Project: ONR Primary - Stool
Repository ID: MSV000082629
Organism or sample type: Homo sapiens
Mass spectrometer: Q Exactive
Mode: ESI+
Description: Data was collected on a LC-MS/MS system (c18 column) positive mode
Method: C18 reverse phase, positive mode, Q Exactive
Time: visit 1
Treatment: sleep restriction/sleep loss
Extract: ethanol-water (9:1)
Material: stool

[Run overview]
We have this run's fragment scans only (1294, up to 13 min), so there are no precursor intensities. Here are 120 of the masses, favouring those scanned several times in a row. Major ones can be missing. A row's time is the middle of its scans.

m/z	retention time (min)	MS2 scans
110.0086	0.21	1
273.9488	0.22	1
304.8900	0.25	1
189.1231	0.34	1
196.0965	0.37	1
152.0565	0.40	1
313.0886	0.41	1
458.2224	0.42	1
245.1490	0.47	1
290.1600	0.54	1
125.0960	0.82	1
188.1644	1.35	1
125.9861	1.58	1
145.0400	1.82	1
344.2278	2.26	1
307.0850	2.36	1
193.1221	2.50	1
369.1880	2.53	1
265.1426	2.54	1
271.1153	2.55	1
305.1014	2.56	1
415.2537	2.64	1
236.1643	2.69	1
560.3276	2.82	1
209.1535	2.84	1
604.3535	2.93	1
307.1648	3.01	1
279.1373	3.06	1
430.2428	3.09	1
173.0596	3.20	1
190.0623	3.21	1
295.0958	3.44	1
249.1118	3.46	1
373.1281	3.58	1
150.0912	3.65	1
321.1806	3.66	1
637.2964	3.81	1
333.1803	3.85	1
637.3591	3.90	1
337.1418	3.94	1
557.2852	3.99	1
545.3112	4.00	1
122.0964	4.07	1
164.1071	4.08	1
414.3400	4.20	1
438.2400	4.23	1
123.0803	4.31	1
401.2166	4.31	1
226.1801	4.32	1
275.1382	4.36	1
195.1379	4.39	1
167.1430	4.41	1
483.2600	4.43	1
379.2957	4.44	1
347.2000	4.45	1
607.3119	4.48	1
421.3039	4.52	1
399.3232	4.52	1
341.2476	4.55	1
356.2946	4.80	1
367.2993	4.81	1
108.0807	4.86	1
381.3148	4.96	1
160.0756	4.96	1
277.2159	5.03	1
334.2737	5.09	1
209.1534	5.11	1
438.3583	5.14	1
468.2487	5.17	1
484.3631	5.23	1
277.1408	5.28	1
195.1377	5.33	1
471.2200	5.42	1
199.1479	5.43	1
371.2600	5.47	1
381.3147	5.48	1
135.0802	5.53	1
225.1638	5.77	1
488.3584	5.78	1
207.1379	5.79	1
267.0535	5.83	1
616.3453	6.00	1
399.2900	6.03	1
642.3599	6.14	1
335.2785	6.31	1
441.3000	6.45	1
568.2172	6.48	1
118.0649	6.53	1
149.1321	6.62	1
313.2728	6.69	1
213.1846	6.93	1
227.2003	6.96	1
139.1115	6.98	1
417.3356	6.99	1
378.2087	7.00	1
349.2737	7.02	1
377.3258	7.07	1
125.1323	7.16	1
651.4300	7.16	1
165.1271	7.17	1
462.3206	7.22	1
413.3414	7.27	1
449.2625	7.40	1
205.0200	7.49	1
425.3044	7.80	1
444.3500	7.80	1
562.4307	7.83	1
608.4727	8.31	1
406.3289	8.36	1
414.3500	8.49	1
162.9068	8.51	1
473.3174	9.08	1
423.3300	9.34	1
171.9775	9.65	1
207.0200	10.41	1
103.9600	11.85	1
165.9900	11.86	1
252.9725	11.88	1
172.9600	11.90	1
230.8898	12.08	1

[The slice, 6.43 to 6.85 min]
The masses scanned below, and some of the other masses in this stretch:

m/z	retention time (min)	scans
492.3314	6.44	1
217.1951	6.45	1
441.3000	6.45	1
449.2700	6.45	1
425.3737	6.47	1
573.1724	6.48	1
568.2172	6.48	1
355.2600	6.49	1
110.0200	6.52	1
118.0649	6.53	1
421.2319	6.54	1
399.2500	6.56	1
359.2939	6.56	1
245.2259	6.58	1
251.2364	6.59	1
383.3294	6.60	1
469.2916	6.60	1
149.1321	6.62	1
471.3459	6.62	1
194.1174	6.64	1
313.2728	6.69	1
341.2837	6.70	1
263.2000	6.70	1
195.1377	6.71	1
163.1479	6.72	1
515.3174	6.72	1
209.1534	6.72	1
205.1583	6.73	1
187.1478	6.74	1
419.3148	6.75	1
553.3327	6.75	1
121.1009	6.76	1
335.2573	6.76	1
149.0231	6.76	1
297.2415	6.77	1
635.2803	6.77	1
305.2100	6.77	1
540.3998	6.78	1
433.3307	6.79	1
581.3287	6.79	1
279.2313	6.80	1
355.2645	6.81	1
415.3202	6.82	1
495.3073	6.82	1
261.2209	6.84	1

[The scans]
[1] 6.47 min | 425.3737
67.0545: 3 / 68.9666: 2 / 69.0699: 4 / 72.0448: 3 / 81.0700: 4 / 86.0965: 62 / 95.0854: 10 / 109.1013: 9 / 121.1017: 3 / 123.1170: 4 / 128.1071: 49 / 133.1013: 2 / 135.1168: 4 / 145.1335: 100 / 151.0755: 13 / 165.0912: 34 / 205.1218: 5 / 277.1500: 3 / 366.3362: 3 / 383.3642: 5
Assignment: Likely formula C25H48N2O3 ([M+H]+, ion C25H49N2O3+). Confidence 0.95.
Peaks:
- 383.3642 = C23H47N2O2+ (C2H2O lost)
- 205.1218 = C13H17O2+
- 165.0912 = C10H13O2+
- 151.0755 = C9H11O2+
- 145.1335 = C7H17N2O+
- 128.1071 = C7H14NO+
- 109.1013 = C8H13+
- 95.0854 = C7H11+
- 86.0965 = C5H12N+
- 69.0699 = C5H9+

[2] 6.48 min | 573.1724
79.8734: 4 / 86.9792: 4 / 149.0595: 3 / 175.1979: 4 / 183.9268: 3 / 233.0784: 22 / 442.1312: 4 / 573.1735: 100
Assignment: Likely formula C30H30O10 ([M+Na]+, ion C30H30NaO10+). A better scan would help confirm this. Confidence 0.85.
Possible structures for C30H30O10 [M+Na]+ (probability):
- O=C(OCCOCCOC(=O)c1ccccc1C(=O)OCCOCCOC(=O)c1ccccc1)c1ccccc1 (in silico): 0.17
- not listed: 0.83
Peaks:
- 573.1735 = C30H30NaO10+ precursor
- 233.0784 = C11H14NaO4+
- 149.0595 = C9H9O2+

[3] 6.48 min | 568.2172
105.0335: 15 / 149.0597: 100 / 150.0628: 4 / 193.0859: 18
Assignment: Appears at about the same time as scan 2, and the two masses fit one molecule, C30H30O10, as [M+Na]+ there and [M+NH4]+ here. So this ion is probably C30H34NO10+.
Possible structures for C30H30O10 [M+NH4]+ (probability):
- O=C(OCCOCCOC(=O)c1ccccc1C(=O)OCCOCCOC(=O)c1ccccc1)c1ccccc1 (in silico): 0.19
- not listed: 0.81
Peaks:
- 193.0859 = C11H13O3+
- 149.0597 = C9H9O2+
- 105.0335 = C7H5O+

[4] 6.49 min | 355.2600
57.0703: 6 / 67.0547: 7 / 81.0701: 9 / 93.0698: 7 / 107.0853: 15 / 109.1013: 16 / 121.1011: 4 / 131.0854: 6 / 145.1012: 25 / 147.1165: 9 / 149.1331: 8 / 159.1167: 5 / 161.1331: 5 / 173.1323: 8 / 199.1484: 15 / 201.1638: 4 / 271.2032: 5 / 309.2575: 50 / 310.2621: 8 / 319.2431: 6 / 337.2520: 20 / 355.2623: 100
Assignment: Fragments with one fitting formula: 173.1323 C13H17+, 159.1167 C12H15+, 147.1165 C11H15+, 145.1012 C11H13+, 131.0854 C10H11+, 121.1011 C9H13+, 109.1013 C8H13+, 107.0853 C8H11+, 93.0698 C7H9+, 81.0701 C6H9+, 67.0547 C5H7+, 57.0703 C4H9+.

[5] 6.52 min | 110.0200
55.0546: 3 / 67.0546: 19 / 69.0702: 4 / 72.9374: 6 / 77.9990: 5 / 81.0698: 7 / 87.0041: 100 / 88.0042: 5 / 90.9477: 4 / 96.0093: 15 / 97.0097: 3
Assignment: No annotation.

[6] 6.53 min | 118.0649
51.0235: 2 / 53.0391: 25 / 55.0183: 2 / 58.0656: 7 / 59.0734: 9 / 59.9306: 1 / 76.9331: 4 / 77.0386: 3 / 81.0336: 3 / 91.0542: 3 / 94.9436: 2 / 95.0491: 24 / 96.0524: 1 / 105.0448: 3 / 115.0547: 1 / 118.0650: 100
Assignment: The ion is C8H8N+.

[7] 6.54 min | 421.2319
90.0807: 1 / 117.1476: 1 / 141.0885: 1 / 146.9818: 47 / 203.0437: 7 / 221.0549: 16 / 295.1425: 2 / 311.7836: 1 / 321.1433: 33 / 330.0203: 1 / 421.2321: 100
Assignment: Likely formula C18H39O7P ([M+Na]+, ion C18H39NaO7P+). Confidence 1.00.
Possible structures for C18H39O7P [M+Na]+ (probability):
- Tri(butoxyethyl)phosphate, CCCCOCCOP(=O)(OCCOCCCC)OCCOCCCC: 0.17
- not listed: 0.83
Peaks:
- 421.2321 = C18H39NaO7P+ precursor
- 321.1433 = C12H27NaO6P+ (C6H12O lost)
- 221.0549 = C6H15NaO5P+
- 203.0437 = C6H13NaO4P+
- 146.9818 = C2H5NaO4P+

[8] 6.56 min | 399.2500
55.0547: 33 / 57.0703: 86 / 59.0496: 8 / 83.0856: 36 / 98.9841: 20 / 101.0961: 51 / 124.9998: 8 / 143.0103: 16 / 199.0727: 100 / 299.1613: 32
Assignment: Appears at about the same time as scan 7, and the two masses fit one molecule, C18H39O7P, as [M+Na]+ there and [M+H]+ here. Best structure, with high confidence: Tri(butoxyethyl)phosphate, CCCCOCCOP(=O)(OCCOCCCC)OCCOCCCC (C18H39O7P, [M+H]+). Confidence 0.97.
Possible structures for C18H39O7P [M+H]+ (probability):
- Tri(butoxyethyl)phosphate, CCCCOCCOP(=O)(OCCOCCCC)OCCOCCCC: 0.97
- not listed: 0.03
Peaks:
- 299.1613 = C12H28O6P+ from *OP(=O)(OCCOCCCC)OCCOCCCC
- 199.0727 = C6H16O5P+
- 143.0103 = C2H8O5P+
- 124.9998 = C2H6O4P+
- 101.0961 = C6H13O+ from *CCOCCCC
- 98.9841 = H4O4P+
- 83.0856 = C6H11+
- 59.0496 = C3H7O+
- 57.0703 = C4H9+ from *CCCC
- 55.0547 = C4H7+

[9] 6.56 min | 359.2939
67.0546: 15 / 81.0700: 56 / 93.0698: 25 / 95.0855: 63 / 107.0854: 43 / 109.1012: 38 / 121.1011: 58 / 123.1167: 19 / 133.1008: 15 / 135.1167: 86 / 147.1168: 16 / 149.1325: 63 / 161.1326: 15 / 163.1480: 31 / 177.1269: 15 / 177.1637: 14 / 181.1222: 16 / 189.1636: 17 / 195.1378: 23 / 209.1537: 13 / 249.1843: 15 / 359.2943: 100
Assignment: [M+H-H2O]+, C24H40O3, CC(CCC(=O)O)C1CCC2C3CCC4CC(O)CCC4(C)C3CCC12C, Lithocholic acid [level 2].
Peaks:
- 359.2943 = C24H39O2+ precursor
- 249.1843 = C16H25O2+ (C8H14 lost)
- 209.1537 = C13H21O2+ (C11H18 lost)
- 195.1378 = C12H19O2+ (C12H20 lost)
- 189.1636 = C14H21+ (C10H18O2 lost)
- 181.1222 = C11H17O2+ (C13H22 lost)
- 177.1637 = C13H21+ (C11H18O2 lost)
- 177.1269 = C12H17O+ (C12H22O lost)
- 163.1480 = C12H19+ (C12H20O2 lost)
- 161.1326 = C12H17+ (C12H22O2 lost)
- 149.1325 = C11H17+
- 147.1168 = C11H15+
- 135.1167 = C10H15+
- 133.1008 = C10H13+
- 123.1167 = C9H15+
- 121.1011 = C9H13+
- 109.1012 = C8H13+
- 107.0854 = C8H11+
- 95.0855 = C7H11+
- 93.0698 = C7H9+
- 81.0700 = C6H9+
- 67.0546 = C5H7+

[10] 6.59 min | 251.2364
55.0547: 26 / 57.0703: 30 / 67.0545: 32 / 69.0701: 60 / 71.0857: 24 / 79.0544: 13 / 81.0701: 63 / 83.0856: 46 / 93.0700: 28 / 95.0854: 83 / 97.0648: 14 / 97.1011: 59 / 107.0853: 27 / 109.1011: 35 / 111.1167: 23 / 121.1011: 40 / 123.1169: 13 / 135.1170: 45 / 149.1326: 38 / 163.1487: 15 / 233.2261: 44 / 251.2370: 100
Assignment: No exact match. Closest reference: FA 18:1 ([M+H-H2O]+ 265.2526), shifted by -14.0157 (-CH2). 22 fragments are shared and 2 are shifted. Ion formula C17H31O+.
Peaks:
- 251.2370 = C17H31O+ precursor
- 233.2261 = C17H29+ (H2O lost)
- 163.1487 = C12H19+ (C5H12O lost)
- 149.1326 = C11H17+ (C6H14O lost)
- 135.1170 = C10H15+ (C7H16O lost)
- 123.1169 = C9H15+ (C8H16O lost)
- 121.1011 = C9H13+ (C8H18O lost)
- 111.1167 = C8H15+ (C9H16O lost)
- 109.1011 = C8H13+ (C9H18O lost)
- 107.0853 = C8H11+ (C9H20O lost)
- 97.1011 = C7H13+ (C10H18O lost)
- 97.0648 = C6H9O+ (C11H22 lost)
- 95.0854 = C7H11+ (C10H20O lost)
- 93.0700 = C7H9+ (C10H22O lost)
- 83.0856 = C6H11+ (C11H20O lost)
- 81.0701 = C6H9+ (C11H22O lost)
- 79.0544 = C6H7+ (C11H24O lost)
- 71.0857 = C5H11+ (C12H20O lost)
- 69.0701 = C5H9+ (C12H22O lost)
- 67.0545 = C5H7+ (C12H24O lost)
- 57.0703 = C4H9+ (C13H22O lost)
- 55.0547 = C4H7+ (C13H24O lost)

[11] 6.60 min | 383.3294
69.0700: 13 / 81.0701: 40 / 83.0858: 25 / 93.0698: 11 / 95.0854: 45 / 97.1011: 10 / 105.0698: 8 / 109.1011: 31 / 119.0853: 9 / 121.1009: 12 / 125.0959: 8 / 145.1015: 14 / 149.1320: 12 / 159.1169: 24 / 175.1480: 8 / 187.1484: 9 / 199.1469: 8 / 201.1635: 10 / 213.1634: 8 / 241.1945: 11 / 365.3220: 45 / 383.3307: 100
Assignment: The ion is C27H43O+. Confidence 0.97.
Possible structures (probability):
- 24-Dehydroprevitamin D3, CC(C)=CCCC(C)C1CCC2C(C=CC3=C(C)CCC(O)C3)=CCCC21C as [M+H]+: 0.05
- cholest-5-ene-3beta,7alpha,26-triol, CC(CO)CCCC(C)C1CCC2C3C(O)C=C4CC(O)CCC4(C)C3CCC12C as [M+H-2H2O]+: 0.04
- 7alpha,25-dihydroxycholesterol, CC(CCCC(C)(C)O)C1CCC2C3C(O)C=C4CC(O)CCC4(C)C3CCC12C as [M+H-2H2O]+: 0.03
- 3beta-hydroxy-5-cholesten-26-al, CC(C=O)CCCC(C)C1CCC2C3CC=C4CC(O)CCC4(C)C3CCC12C as [M+H-H2O]+: 0.03
- not listed: 0.85
Peaks:
- 383.3307 = C27H43O+ precursor
- 241.1945 = C18H25+ (C9H18O lost)
- 213.1634 = C16H21+ (C11H22O lost)
- 201.1635 = C15H21+ (C12H22O lost)
- 187.1484 = C14H19+ (C13H24O lost)
- 175.1480 = C13H19+
- 159.1169 = C12H15+
- 149.1320 = C11H17+
- 145.1015 = C11H13+
- 125.0959 = C8H13O+
- 121.1009 = C9H13+
- 119.0853 = C9H11+
- 109.1011 = C8H13+
- 105.0698 = C8H9+
- 97.1011 = C7H13+
- 95.0854 = C7H11+
- 93.0698 = C7H9+
- 83.0858 = C6H11+
- 81.0701 = C6H9+
- 69.0700 = C5H9+

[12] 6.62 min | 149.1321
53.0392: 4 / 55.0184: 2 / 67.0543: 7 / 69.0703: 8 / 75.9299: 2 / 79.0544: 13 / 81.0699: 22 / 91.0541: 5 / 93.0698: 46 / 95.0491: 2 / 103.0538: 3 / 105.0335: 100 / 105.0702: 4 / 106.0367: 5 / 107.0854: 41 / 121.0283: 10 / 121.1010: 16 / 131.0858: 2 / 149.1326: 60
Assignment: The ion is C11H17+. Confidence 1.00.
Peaks:
- 149.1326 = C11H17+ precursor
- 121.1010 = C9H13+ (C2H4 lost)
- 107.0854 = C8H11+ (C3H6 lost)
- 105.0702 = C8H9+ (C3H8 lost)
- 93.0698 = C7H9+ (C4H8 lost)
- 91.0541 = C7H7+ (C4H10 lost)
- 81.0699 = C6H9+ (C5H8 lost)
- 79.0544 = C6H7+ (C5H10 lost)
- 69.0703 = C5H9+ (C6H8 lost)
- 67.0543 = C5H7+ (C6H10 lost)

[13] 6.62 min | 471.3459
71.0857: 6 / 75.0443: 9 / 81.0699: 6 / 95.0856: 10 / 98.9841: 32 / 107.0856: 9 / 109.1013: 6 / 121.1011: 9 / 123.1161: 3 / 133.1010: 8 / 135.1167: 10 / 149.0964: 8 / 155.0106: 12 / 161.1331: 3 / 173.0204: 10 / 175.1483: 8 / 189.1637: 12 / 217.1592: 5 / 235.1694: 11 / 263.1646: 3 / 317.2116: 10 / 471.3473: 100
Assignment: The ion is C30H47O4+. Confidence 1.00.
Peaks:
- 471.3473 = C30H47O4+ precursor
- 317.2116 = C20H29O3+ (C10H18O lost)
- 263.1646 = C16H23O3+
- 235.1694 = C15H23O2+
- 217.1592 = C15H21O+
- 189.1637 = C14H21+
- 175.1483 = C13H19+
- 161.1331 = C12H17+
- 149.0964 = C10H13O+
- 135.1167 = C10H15+
- 133.1010 = C10H13+
- 123.1161 = C9H15+
- 121.1011 = C9H13+
- 109.1013 = C8H13+
- 107.0856 = C8H11+
- 95.0856 = C7H11+
- 81.0699 = C6H9+
- 75.0443 = C3H7O2+
- 71.0857 = C5H11+

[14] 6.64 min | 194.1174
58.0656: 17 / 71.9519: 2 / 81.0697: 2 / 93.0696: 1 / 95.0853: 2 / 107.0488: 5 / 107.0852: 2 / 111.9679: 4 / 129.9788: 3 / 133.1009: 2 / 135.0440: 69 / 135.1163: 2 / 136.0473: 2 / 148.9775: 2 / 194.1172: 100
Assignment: Likely formula C11H16NO2 ([M]+, ion C11H16NO2+). Confidence 0.87.
Possible structures for C11H16NO2 [M]+ (probability):
- (4-carboxyphenyl)methyl-trimethylazanium, C[N+](C)(C)Cc1ccc(C(=O)O)cc1: 0.53
- (3-carboxyphenyl)methyl-trimethylazanium, C[N+](C)(C)Cc1cccc(C(=O)O)c1: 0.06
- not listed: 0.41
Peaks:
- 194.1172 = C11H16NO2+ precursor
- 135.0440 = C8H7O2+ (C3H9N lost)
- 107.0488 = C7H7O+ (C4H9NO lost)
- 58.0656 = C3H8N+ (C8H8O2 lost)

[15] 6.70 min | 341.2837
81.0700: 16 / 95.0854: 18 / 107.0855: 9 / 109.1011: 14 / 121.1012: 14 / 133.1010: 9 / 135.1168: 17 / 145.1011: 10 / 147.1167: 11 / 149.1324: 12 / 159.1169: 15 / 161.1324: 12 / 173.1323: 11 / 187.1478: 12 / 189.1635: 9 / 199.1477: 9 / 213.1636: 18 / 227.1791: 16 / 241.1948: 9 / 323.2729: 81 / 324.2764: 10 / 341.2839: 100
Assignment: The ion is C24H37O+. Confidence 1.00.
Possible structures (probability):
- CC(CCC=O)C1CCC2C3CCC4CC(O)CCC4(C)C3=CCC12C as [M+H-H2O]+: 0.04
- CC(=O)CCCC1CCC2C3CC=C4CC(O)CCC4(C)C3CCC12C as [M+H-H2O]+: 0.03
- Lithocholic acid, CC(CCC(=O)O)C1CCC2C3CCC4CC(O)CCC4(C)C3CCC12C as [M+H-2H2O]+: 0.03
- not listed: 0.90
Peaks:
- 341.2839 = C24H37O+ precursor
- 323.2729 = C24H35+ (H2O lost)
- 241.1948 = C18H25+ (C6H12O lost)
- 227.1791 = C17H23+ (C7H14O lost)
- 213.1636 = C16H21+ (C8H16O lost)
- 199.1477 = C15H19+ (C9H18O lost)
- 189.1635 = C14H21+ (C10H16O lost)
- 187.1478 = C14H19+ (C10H18O lost)
- 173.1323 = C13H17+ (C11H20O lost)
- 161.1324 = C12H17+ (C12H20O lost)
- 159.1169 = C12H15+ (C12H22O lost)
- 149.1324 = C11H17+ (C13H20O lost)
- 147.1167 = C11H15+ (C13H22O lost)
- 145.1011 = C11H13+ (C13H24O lost)
- 135.1168 = C10H15+
- 133.1010 = C10H13+
- 121.1012 = C9H13+
- 109.1011 = C8H13+
- 107.0855 = C8H11+
- 95.0854 = C7H11+
- 81.0700 = C6H9+

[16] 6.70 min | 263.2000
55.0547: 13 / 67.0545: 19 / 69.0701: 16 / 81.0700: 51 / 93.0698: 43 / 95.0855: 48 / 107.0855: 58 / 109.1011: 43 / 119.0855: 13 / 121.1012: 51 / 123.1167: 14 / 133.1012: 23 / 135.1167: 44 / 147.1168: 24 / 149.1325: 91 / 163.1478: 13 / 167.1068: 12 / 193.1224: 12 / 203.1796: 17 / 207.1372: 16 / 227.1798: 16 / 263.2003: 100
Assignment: The ion is C17H27O2+. Confidence 1.00.
Peaks:
- 263.2003 = C17H27O2+ precursor
- 227.1798 = C17H23+ (2 H2O lost)
- 207.1372 = C13H19O2+ (C4H8 lost)
- 203.1796 = C15H23+ (C2H4O2 lost)
- 193.1224 = C12H17O2+ (C5H10 lost)
- 167.1068 = C10H15O2+ (C7H12 lost)
- 163.1478 = C12H19+ (C5H8O2 lost)
- 149.1325 = C11H17+ (C6H10O2 lost)
- 147.1168 = C11H15+ (C6H12O2 lost)
- 135.1167 = C10H15+ (C7H12O2 lost)
- 133.1012 = C10H13+ (C7H14O2 lost)
- 123.1167 = C9H15+ (C8H12O2 lost)
- 121.1012 = C9H13+ (C8H14O2 lost)
- 119.0855 = C9H11+ (C8H16O2 lost)
- 109.1011 = C8H13+ (C9H14O2 lost)
- 107.0855 = C8H11+ (C9H16O2 lost)
- 95.0855 = C7H11+ (C10H16O2 lost)
- 93.0698 = C7H9+ (C10H18O2 lost)
- 81.0700 = C6H9+ (C11H18O2 lost)
- 69.0701 = C5H9+ (C12H18O2 lost)
- 67.0545 = C5H7+ (C12H20O2 lost)
- 55.0547 = C4H7+

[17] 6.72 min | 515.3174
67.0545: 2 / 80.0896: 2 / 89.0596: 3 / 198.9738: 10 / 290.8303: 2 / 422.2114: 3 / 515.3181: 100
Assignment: Fragments with one fitting formula: 89.0596 C4H9O2+, 67.0545 C5H7+. Commonly read as 89.0596 (polyethylene glycol unit), though other structures fit.

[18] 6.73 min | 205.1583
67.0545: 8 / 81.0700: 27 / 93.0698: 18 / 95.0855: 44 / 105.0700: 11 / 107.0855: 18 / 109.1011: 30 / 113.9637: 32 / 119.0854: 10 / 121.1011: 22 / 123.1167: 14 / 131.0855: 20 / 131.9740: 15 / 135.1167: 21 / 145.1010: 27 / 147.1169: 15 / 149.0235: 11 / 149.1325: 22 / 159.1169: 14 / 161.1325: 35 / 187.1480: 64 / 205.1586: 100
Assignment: The ion is C14H21O+. Confidence 1.00.
Peaks:
- 205.1586 = C14H21O+ precursor
- 187.1480 = C14H19+ (H2O lost)
- 161.1325 = C12H17+ (C2H4O lost)
- 159.1169 = C12H15+ (C2H6O lost)
- 149.1325 = C11H17+ (C3H4O lost)
- 147.1169 = C11H15+ (C3H6O lost)
- 145.1010 = C11H13+ (C3H8O lost)
- 135.1167 = C10H15+ (C4H6O lost)
- 131.0855 = C10H11+ (C4H10O lost)
- 123.1167 = C9H15+ (C5H6O lost)
- 121.1011 = C9H13+ (C5H8O lost)
- 119.0854 = C9H11+ (C5H10O lost)
- 109.1011 = C8H13+ (C6H8O lost)
- 107.0855 = C8H11+ (C6H10O lost)
- 105.0700 = C8H9+ (C6H12O lost)
- 95.0855 = C7H11+ (C7H10O lost)
- 93.0698 = C7H9+ (C7H12O lost)
- 81.0700 = C6H9+ (C8H12O lost)
- 67.0545 = C5H7+ (C9H14O lost)

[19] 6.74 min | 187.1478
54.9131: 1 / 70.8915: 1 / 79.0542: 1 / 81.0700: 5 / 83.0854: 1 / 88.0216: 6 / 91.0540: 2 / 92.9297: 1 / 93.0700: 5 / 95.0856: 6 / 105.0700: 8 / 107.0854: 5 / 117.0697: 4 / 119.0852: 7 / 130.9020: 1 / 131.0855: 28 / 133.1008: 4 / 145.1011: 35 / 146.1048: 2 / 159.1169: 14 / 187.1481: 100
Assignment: The ion is C14H19+. Confidence 1.00.
Peaks:
- 187.1481 = C14H19+ precursor
- 159.1169 = C12H15+ (C2H4 lost)
- 145.1011 = C11H13+ (C3H6 lost)
- 133.1008 = C10H13+ (C4H6 lost)
- 131.0855 = C10H11+ (C4H8 lost)
- 119.0852 = C9H11+ (C5H8 lost)
- 117.0697 = C9H9+ (C5H10 lost)
- 107.0854 = C8H11+ (C6H8 lost)
- 105.0700 = C8H9+ (C6H10 lost)
- 95.0856 = C7H11+ (C7H8 lost)
- 93.0700 = C7H9+ (C7H10 lost)
- 91.0540 = C7H7+ (C7H12 lost)
- 81.0700 = C6H9+ (C8H10 lost)

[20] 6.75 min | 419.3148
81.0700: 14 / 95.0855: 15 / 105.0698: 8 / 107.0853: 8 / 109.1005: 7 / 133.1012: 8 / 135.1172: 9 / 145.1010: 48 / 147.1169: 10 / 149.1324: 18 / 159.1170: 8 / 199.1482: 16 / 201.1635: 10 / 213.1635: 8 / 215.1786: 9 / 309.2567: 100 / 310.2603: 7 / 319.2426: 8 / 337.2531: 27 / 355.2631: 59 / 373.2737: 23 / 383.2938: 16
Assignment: The ion is C26H43O4+. Confidence 1.00.
Peaks:
- 383.2938 = C26H39O2+ (2 H2O lost)
- 373.2737 = C24H37O3+ (C2H6O lost)
- 355.2631 = C24H35O2+
- 337.2531 = C24H33O+
- 319.2426 = C24H31+
- 309.2567 = C23H33+
- 215.1786 = C16H23+
- 213.1635 = C16H21+
- 201.1635 = C15H21+
- 199.1482 = C15H19+
- 159.1170 = C12H15+
- 149.1324 = C11H17+
- 147.1169 = C11H15+
- 145.1010 = C11H13+
- 135.1172 = C10H15+
- 133.1012 = C10H13+
- 109.1005 = C8H13+
- 107.0853 = C8H11+
- 105.0698 = C8H9+
- 95.0855 = C7H11+
- 81.0700 = C6H9+

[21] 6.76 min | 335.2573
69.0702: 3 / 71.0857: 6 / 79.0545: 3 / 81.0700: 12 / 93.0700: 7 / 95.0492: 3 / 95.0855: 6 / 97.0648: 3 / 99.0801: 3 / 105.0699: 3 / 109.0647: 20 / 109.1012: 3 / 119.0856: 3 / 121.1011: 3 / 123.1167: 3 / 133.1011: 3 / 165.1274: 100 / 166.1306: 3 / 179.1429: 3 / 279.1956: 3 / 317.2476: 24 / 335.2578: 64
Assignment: The ion is C21H35O3+. Confidence 0.99.
Peaks:
- 335.2578 = C21H35O3+ precursor
- 317.2476 = C21H33O2+ (H2O lost)
- 165.1274 = C11H17O+ (C10H18O2 lost)
- 109.0647 = C7H9O+
- 95.0855 = C7H11+
- 93.0700 = C7H9+
- 81.0700 = C6H9+
- 71.0857 = C5H11+

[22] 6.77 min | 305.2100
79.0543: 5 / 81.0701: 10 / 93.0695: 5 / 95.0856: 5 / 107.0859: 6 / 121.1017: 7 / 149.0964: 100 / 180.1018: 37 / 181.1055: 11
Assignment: Likely formula C19H28O3 ([M+H]+, ion C19H29O3+). Confidence 0.94.
Possible structures for C19H28O3 [M+H]+ (probability):
- Cc1cc(C)c2c(c1C)OC(C)(CCCC(C)C(=O)O)CC2 (in silico): 0.15
- not listed: 0.85
Peaks:
- 149.0964 = C10H13O+ (C9H16O2 lost)
- 121.1017 = C9H13+ (C10H16O3 lost)
- 107.0859 = C8H11+ (C11H18O3 lost)
- 95.0856 = C7H11+
- 93.0695 = C7H9+
- 81.0701 = C6H9+
- 79.0543 = C6H7+

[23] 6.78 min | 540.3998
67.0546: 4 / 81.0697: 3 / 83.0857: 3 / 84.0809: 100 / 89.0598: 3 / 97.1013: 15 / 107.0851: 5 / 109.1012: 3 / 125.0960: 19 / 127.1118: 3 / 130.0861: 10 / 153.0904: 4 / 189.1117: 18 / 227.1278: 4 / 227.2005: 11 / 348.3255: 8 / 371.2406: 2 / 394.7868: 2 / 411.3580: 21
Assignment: Likely formula C29H53N3O6 ([M+H]+, ion C29H54N3O6+). Confidence 0.96. Likely class: Carboxylic acids and derivatives.
Possible structures for C29H53N3O6 [M+H]+ (probability):
- CCCCCCCCC=CCCCCCCCC(=O)NCCCCC(NC(=O)CCC(N)C(=O)O)C(=O)O (in silico): 0.07
- CCCCCCCCC=CCCCCCCCC(=O)NC(CCC(=O)NCCCCC(N)C(=O)O)C(=O)O (in silico): 0.04
- not listed: 0.89
Peaks:
- 411.3580 = C24H47N2O3+ (C5H7NO3 lost)
- 348.3255 = C23H42NO+ (C6H12N2O5 lost)
- 227.2005 = C14H27O2+
- 227.1278 = C12H19O4+
- 189.1117 = C9H17O4+
- 153.0904 = C9H13O2+
- 130.0861 = C6H12NO2+
- 125.0960 = C8H13O+
- 107.0851 = C8H11+
- 97.1013 = C7H13+
- 84.0809 = C5H10N+

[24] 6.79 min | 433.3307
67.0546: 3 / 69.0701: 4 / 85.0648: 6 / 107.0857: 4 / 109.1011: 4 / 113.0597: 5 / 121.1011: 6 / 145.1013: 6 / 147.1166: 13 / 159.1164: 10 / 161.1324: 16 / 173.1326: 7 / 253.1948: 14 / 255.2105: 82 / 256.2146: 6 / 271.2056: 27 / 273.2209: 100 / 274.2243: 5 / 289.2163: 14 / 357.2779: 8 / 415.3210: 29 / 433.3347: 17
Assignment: Likely formula C27H44O4 ([M+H]+, ion C27H45O4+). Confidence 0.95.
Peaks:
- 433.3347 = C27H45O4+ precursor
- 415.3210 = C27H43O3+ (H2O lost)
- 357.2779 = C24H37O2+ (C3H8O2 lost)
- 289.2163 = C19H29O2+ (C8H16O2 lost)
- 273.2209 = C19H29O+ (C8H16O3 lost)
- 271.2056 = C19H27O+ (C8H18O3 lost)
- 255.2105 = C19H27+ (C8H18O4 lost)
- 173.1326 = C13H17+
- 161.1324 = C12H17+
- 159.1164 = C12H15+
- 147.1166 = C11H15+
- 145.1013 = C11H13+
- 121.1011 = C9H13+
- 113.0597 = C6H9O2+
- 109.1011 = C8H13+
- 107.0857 = C8H11+
- 85.0648 = C5H9O+
- 69.0701 = C5H9+

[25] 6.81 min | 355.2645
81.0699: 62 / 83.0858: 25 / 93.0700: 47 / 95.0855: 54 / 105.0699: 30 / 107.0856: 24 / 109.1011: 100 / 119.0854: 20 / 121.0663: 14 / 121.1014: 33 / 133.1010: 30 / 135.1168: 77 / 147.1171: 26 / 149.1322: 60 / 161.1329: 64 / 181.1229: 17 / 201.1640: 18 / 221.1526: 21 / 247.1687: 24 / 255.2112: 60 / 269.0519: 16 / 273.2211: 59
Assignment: Fragments with one fitting formula: 161.1329 C12H17+, 149.1322 C11H17+, 147.1171 C11H15+, 135.1168 C10H15+, 133.1010 C10H13+, 121.1014 C9H13+, 119.0854 C9H11+, 109.1011 C8H13+, 107.0856 C8H11+, 105.0699 C8H9+, 95.0855 C7H11+, 93.0700 C7H9+, 83.0858 C6H11+, 81.0699 C6H9+.

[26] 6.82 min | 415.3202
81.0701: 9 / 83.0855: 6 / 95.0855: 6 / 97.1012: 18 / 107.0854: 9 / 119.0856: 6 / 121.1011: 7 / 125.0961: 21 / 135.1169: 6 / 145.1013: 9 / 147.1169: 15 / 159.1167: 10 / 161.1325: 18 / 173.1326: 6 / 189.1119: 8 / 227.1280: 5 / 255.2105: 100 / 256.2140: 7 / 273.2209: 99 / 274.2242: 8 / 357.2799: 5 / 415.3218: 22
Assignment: Comes out with scan 24, and the two masses fit one molecule, C27H44O4, as [M+H]+ there and [M+H-H2O]+ here. So this ion is probably C27H43O3+.
Peaks:
- 415.3218 = C27H43O3+ precursor
- 273.2209 = C19H29O+ (C8H14O2 lost)
- 255.2105 = C19H27+ (C8H16O3 lost)
- 173.1326 = C13H17+
- 161.1325 = C12H17+
- 159.1167 = C12H15+
- 147.1169 = C11H15+
- 145.1013 = C11H13+
- 135.1169 = C10H15+
- 125.0961 = C8H13O+
- 121.1011 = C9H13+
- 119.0856 = C9H11+
- 107.0854 = C8H11+
- 95.0855 = C7H11+
- 83.0855 = C6H11+
- 81.0701 = C6H9+

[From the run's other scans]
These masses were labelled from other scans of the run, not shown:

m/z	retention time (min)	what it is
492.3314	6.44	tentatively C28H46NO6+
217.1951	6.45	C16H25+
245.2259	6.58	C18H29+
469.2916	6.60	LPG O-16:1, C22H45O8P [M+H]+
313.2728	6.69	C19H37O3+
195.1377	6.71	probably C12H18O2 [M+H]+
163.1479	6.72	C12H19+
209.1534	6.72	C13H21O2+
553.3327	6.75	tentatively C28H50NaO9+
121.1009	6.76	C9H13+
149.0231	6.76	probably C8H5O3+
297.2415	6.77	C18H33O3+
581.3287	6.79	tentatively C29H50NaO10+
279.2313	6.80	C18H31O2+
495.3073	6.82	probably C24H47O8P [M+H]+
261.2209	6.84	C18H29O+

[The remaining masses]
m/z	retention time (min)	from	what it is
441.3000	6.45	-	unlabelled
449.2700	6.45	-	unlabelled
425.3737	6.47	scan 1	probably C25H48N2O3 [M+H]+
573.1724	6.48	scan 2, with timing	probably [M+Na]+ of the molecule that gives 568.2172 (C30H30O10)
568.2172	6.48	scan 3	probably C30H30O10 [M+NH4]+
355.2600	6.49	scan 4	unlabelled
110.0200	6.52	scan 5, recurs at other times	unlabelled (perhaps background, or a peak's tail)
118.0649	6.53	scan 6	probably C8H8N+
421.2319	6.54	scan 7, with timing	probably [M+Na]+ of the molecule that gives 399.2500 (Tri(butoxyethyl)phosphate), usually a lab contaminant
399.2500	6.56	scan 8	Tri(butoxyethyl)phosphate, C18H39O7P [M+H]+, usually a lab contaminant
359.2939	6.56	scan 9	putatively Lithocholic acid, C24H40O3 [M+H-H2O]+
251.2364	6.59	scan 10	C17H31O+
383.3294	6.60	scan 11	C27H43O+
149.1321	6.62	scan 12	C11H17+
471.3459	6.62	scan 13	C30H47O4+
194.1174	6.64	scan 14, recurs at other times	probably C11H16NO2 [M]+ (perhaps background, or a peak's tail)
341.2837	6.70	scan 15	C24H37O+
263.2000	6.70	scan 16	C17H27O2+
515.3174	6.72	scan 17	unlabelled
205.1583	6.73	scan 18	C14H21O+
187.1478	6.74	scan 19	C14H19+
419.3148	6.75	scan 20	C26H43O4+
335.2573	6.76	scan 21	C21H35O3+
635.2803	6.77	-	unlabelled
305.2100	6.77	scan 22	probably C19H28O3 [M+H]+
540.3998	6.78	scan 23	probably C29H53N3O6 [M+H]+
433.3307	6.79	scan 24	probably C27H44O4 [M+H]+
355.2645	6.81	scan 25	unlabelled
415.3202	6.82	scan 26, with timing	probably [M+H-H2O]+ of the molecule that gives 433.3307 (C27H44O4)

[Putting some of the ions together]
- At 6.48 min, 2 masses probably come from one molecule, C30H30O10: 568.2172 [M+NH4]+ and 573.1724 [M+Na]+.
- At 6.56 min, 2 masses probably come from one molecule, Tri(butoxyethyl)phosphate (C18H39O7P), usually a lab contaminant: 399.2500 [M+H]+ and 421.2319 [M+Na]+.
- At 6.79 min, 2 masses probably come from one molecule, C27H44O4: 433.3307 [M+H]+ and 415.3202 [M+H-H2O]+.